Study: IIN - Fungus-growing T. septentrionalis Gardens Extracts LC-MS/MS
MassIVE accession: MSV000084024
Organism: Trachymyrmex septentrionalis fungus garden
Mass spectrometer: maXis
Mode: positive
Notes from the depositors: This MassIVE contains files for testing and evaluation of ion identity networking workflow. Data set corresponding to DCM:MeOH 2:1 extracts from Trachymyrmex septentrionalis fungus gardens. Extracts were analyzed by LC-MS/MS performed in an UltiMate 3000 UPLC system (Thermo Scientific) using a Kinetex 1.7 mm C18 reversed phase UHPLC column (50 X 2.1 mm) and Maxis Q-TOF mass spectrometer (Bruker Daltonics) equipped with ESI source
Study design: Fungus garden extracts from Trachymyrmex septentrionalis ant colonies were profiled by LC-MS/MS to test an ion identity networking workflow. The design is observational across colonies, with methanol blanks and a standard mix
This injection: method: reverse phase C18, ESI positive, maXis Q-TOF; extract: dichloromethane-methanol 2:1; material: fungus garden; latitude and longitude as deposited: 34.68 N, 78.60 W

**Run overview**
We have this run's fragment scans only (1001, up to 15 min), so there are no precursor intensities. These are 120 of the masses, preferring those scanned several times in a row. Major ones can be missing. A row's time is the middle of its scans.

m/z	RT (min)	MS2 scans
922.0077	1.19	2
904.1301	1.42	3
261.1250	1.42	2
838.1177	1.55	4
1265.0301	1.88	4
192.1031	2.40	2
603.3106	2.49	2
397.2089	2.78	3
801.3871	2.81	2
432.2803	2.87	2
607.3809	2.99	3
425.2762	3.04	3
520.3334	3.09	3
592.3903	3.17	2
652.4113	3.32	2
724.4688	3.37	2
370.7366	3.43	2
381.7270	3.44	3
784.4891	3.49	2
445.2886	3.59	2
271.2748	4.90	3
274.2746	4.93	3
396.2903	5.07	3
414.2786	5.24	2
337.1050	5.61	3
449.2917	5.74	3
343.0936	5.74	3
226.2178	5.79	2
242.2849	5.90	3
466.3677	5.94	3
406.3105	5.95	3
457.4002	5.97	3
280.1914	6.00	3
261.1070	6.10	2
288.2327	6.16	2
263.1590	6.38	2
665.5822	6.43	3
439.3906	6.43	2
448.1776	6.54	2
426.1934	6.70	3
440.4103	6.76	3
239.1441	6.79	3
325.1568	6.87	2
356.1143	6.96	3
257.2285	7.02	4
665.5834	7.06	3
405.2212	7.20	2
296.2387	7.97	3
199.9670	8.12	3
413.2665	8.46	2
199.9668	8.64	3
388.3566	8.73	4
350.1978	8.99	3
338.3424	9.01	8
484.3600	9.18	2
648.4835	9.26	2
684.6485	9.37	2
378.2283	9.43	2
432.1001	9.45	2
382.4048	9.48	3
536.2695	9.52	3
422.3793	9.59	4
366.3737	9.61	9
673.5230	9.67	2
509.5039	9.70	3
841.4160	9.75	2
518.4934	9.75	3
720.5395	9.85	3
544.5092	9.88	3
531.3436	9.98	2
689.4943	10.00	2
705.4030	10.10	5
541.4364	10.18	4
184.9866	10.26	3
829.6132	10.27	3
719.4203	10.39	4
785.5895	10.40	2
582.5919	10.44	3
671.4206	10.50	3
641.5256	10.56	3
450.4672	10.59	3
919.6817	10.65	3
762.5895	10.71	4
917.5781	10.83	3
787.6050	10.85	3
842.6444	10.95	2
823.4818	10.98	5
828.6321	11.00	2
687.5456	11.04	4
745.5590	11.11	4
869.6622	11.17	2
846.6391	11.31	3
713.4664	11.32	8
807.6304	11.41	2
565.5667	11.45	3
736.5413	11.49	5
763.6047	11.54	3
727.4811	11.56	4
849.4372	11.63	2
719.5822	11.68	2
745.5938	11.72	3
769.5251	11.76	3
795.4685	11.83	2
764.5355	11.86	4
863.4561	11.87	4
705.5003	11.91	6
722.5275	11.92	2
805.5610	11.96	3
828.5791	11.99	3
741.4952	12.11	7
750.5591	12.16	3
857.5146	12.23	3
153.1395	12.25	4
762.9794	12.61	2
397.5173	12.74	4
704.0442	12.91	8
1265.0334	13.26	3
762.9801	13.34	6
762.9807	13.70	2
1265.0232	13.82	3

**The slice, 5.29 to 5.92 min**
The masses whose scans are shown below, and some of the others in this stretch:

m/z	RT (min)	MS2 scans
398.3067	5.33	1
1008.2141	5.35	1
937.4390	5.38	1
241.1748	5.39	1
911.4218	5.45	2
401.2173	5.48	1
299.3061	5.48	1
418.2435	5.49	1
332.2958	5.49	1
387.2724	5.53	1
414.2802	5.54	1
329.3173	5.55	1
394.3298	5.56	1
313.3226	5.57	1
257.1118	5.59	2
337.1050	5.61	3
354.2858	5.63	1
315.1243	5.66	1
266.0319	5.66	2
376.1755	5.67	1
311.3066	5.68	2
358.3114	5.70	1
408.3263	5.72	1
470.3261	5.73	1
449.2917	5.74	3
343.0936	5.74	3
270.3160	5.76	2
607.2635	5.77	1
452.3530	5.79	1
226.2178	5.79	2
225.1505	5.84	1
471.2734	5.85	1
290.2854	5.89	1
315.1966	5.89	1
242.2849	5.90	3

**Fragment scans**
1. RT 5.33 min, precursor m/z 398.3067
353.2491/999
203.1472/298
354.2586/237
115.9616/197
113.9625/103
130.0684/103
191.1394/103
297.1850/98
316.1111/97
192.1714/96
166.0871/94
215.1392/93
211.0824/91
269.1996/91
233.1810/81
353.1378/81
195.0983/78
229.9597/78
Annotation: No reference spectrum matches. No formula scored well. Mass differences fit C2H7N to 353.2491.

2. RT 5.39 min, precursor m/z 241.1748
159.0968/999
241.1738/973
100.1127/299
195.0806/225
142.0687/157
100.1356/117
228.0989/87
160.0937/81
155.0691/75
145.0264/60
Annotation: Tentative composition C13H25N2S+.

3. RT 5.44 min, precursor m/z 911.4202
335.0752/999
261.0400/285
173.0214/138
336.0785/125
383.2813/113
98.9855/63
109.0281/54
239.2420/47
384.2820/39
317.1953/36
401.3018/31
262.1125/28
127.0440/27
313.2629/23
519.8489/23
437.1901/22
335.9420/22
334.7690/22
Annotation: Tentative composition C38H72O22P+.
Annotated peaks:
m/z 109.0281 C6H5O2+
m/z 173.0214 C3H10O6P+
m/z 261.0400 C13H9O6+
m/z 383.2813 C22H39O5+
Candidates for C38H71O22P [M+H]+, with the chance of each:
LPIM2(17:0/0:0), CCCCCCCCCCCCCCCCC(=O)OCC(O)COP(=O)(O)OC1C(OC2OC(CO)C(O)C(O)C2O)C(O)C(O)C(O)C1OC1OC(CO)C(O)C(O)C1O (44%)
not listed (56%)

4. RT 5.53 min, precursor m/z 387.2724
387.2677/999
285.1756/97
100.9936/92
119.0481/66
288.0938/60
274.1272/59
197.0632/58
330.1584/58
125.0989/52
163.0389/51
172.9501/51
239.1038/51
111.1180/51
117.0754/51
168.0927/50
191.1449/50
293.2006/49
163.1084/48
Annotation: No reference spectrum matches. No formula scored well. Fragments with one fitting formula: 111.1180 C8H15+.

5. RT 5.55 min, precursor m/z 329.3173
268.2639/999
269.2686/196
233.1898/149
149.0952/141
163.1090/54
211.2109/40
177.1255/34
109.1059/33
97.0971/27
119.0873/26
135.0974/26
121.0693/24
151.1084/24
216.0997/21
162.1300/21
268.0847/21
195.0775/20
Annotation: Likely formula C19H40N2O2 ([M+H]+, ion C19H41N2O2+). A better scan would help confirm this.
Annotated peaks:
m/z 149.0952 C10H13O+
m/z 268.2639 C17H34NO+ (loss of C2H7NO)
Candidates for C19H40N2O2 [M+H]+, with the chance of each:
N,N-dimethyl-3-(tetradecanoylamino)propan-1-amine oxide, CCCCCCCCCCCCCC(=O)NCCC[N+](C)(C)[O-] (38%)
not listed (62%)

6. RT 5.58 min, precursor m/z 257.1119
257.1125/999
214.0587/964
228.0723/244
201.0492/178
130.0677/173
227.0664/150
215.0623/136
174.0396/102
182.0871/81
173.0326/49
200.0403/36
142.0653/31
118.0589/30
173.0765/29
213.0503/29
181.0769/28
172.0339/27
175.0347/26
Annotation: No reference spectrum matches. Candidate ion formulas, none certain: C11H17N2O5+, score 0.09. Mass differences fit C4H8 to 201.0492.

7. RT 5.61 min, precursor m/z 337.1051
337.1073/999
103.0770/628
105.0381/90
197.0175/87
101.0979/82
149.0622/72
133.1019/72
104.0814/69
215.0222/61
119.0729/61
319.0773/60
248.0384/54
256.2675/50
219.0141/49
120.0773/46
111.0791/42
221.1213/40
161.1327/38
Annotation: The ion is C18H18NaO5+. A better scan would help confirm this.

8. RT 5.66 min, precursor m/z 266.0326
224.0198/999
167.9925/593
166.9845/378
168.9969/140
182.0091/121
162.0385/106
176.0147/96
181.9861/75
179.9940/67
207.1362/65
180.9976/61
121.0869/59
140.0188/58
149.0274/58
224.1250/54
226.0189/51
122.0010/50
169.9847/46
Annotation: [M+H]+ of C12H11NO2S2; best candidate, uncertain: 3-(1,3-Benzothiazol-2-ylthio)pentane-2,4-dione, CC(=O)C(Sc1nc2ccccc2s1)C(C)=O. A better scan would help confirm this.
Annotated peaks:
m/z 162.0385 C9H8NS+
m/z 167.9925 C7H6NS2+ (loss of C5H6O2)
m/z 179.9940 C8H6NS2+ (loss of C4H6O2)
m/z 182.0091 C8H8NS2+ (loss of C4H4O2)
m/z 224.0198 C10H10NOS2+ (loss of C2H2O)
Candidates for C12H11NO2S2 [M+H]+, with the chance of each:
3-(1,3-Benzothiazol-2-ylthio)pentane-2,4-dione, CC(=O)C(Sc1nc2ccccc2s1)C(C)=O (60%)
not listed (40%)

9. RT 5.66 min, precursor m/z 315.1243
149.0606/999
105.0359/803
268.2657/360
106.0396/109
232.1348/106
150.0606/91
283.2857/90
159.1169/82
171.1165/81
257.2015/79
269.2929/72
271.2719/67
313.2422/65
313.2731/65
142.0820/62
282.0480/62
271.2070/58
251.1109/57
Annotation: Tentative composition C18H19O5+. A better scan would help confirm this. Some main peaks are unassigned, so the spectrum may be mixed.

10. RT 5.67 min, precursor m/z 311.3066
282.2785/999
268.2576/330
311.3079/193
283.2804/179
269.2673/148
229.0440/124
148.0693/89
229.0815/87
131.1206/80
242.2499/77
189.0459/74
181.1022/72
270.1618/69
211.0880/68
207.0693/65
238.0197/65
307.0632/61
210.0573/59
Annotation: Likely formula C19H38N2O ([M+H]+, ion C19H39N2O+). A better scan would help confirm this.
Annotated peaks:
m/z 282.2785 C18H36NO+ (loss of CH3N)
m/z 311.3079 C19H39N2O+ precursor

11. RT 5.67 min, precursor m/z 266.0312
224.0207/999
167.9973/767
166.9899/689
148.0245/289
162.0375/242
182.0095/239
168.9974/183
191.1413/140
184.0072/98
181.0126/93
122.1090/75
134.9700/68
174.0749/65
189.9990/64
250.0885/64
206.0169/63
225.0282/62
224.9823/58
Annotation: Tentative composition C12H12NO2S2+. A better scan would help confirm this.

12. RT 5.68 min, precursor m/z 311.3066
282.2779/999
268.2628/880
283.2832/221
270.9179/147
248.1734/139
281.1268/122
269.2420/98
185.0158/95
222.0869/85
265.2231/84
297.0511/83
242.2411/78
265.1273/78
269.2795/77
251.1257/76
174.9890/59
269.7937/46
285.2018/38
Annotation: Likely formula C19H38N2O ([M+H]+, ion C19H39N2O+). A better scan would help confirm this.
Annotated peaks:
m/z 268.2628 C17H34NO+ (loss of C2H5N)
m/z 282.2779 C18H36NO+ (loss of CH3N)

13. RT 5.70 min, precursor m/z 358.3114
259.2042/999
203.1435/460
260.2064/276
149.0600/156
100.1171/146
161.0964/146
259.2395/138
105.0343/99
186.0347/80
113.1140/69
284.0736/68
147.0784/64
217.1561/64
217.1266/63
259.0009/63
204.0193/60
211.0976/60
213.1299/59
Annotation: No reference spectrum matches. Candidate ion formulas, none certain: C24H40NO+, score 0.50.

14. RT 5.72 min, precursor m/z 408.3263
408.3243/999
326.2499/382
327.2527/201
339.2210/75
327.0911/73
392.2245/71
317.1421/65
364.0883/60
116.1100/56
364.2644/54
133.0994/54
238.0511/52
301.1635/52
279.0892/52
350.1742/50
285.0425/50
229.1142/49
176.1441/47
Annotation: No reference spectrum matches. Candidate ion formulas, none certain: C28H42NO+, score 0.13.

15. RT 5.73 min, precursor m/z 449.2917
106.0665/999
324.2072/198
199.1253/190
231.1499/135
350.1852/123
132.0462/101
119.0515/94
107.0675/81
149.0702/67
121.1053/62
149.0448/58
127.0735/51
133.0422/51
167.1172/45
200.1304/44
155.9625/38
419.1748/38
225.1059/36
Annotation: Tentative composition C27H37N4O2+.

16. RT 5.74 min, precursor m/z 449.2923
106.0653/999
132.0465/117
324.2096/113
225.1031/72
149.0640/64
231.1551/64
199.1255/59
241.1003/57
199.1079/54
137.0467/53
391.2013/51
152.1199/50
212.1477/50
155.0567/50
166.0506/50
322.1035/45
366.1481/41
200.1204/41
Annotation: [M+H]+ of C27H36N4O2, probably O=C(Nc1ccc(Cc2ccc(NC(=O)NC3CCCCC3)cc2)cc1)NC1CCCCC1.
Annotated peaks:
m/z 106.0653 C7H8N+
m/z 137.0467 C5H5N4O+
m/z 155.0567 C5H7N4O2+
m/z 225.1031 C14H13N2O+
m/z 241.1003 C19H13+
m/z 324.2096 C20H26N3O+
Candidates for C27H36N4O2 [M+H]+, with the chance of each:
O=C(Nc1ccc(Cc2ccc(NC(=O)NC3CCCCC3)cc2)cc1)NC1CCCCC1 (73%)
not listed (27%)

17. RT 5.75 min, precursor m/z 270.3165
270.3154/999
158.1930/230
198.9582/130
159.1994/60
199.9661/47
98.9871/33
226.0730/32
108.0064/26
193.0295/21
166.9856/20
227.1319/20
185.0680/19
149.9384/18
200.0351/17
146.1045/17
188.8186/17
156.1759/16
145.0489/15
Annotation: The ion is C18H40N+. A better scan would help confirm this.

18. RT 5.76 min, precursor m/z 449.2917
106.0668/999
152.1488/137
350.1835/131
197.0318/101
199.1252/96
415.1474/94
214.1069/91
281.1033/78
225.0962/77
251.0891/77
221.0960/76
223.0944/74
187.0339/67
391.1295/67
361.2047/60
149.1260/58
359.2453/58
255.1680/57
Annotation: Tentative composition C27H37N4O2+. Some main peaks are unassigned, so the spectrum may be mixed.

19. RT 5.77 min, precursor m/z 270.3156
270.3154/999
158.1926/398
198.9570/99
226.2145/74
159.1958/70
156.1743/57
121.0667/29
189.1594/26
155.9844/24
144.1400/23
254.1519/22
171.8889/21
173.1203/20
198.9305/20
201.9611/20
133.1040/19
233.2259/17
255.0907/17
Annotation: The ion is C18H40N+. A better scan would help confirm this.

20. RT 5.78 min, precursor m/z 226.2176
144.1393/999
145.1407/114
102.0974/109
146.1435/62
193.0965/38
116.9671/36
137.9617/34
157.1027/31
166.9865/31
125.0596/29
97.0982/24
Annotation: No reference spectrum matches. Candidate ion formulas, none certain: C14H28NO+, score 0.27. Fragments with one fitting formula: 144.1393 C8H18NO+.

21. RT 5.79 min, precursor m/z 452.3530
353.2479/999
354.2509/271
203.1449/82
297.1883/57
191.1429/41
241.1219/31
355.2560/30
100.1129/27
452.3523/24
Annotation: Tentative composition C30H46NO2+.
Annotated peaks:
m/z 191.1429 C13H19O+
m/z 353.2479 C24H33O2+ (loss of C6H13N)
m/z 452.3523 C30H46NO2+ precursor

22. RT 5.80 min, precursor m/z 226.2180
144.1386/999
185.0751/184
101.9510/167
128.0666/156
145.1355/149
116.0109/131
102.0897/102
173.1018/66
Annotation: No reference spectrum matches. Candidate ion formulas, none certain: C14H28NO+, score 0.14.

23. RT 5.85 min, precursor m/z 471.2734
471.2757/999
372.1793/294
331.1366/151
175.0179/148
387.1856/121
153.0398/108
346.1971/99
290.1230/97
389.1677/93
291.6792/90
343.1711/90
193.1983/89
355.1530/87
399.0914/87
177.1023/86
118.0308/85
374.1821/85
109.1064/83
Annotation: Tentative composition C21H44O9P+. A better scan would help confirm this.

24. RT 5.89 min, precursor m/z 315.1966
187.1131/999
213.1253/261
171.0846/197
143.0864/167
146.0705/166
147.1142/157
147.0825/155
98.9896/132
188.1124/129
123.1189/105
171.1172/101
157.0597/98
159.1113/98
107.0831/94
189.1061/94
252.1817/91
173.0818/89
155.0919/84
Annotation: Tentatively CC(C)c1ccc2c(c1)C(=O)CC1C(C)(C(=O)O)CCCC21C or a related isomer (C20H26O3, [M+H]+).

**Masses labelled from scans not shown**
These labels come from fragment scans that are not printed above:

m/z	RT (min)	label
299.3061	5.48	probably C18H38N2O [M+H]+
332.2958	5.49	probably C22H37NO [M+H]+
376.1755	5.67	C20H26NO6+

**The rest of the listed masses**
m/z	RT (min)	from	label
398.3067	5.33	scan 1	unlabelled
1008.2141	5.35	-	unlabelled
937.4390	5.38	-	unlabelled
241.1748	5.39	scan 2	tentatively C13H25N2S+
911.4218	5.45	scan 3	tentatively C38H72O22P+
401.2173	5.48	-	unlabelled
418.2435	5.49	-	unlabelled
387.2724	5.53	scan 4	unlabelled
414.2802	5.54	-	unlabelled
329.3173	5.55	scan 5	probably C19H40N2O2 [M+H]+
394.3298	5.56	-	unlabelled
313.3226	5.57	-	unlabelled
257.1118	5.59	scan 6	unlabelled
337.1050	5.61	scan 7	probably C18H18NaO5+
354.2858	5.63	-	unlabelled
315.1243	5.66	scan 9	tentatively C18H19O5+ (the spectrum may be mixed)
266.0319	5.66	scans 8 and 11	tentatively 3-(1,3-Benzothiazol-2-ylthio)pentane-2,4-dione, C12H11NO2S2 [M+H]+, usually a lab contaminant
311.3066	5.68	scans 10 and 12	probably C19H38N2O [M+H]+
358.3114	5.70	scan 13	unlabelled
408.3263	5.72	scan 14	unlabelled
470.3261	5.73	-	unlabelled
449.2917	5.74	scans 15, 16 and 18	likely O=C(Nc1ccc(Cc2ccc(NC(=O)NC3CCCCC3)cc2)cc1)NC1CCCCC1, C27H36N4O2 [M+H]+, usually a lab contaminant
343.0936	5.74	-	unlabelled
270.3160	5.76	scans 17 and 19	probably C18H40N+
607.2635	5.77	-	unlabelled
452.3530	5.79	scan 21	tentatively C30H46NO2+
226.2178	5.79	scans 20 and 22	unlabelled
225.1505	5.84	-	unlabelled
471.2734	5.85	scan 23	tentatively C21H44O9P+
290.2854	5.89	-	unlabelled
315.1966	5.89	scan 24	tentatively CC(C)c1ccc2c(c1)C(=O)CC1C(C)(C(=O)O)CCCC21C or an isomer, C20H26O3 [M+H]+
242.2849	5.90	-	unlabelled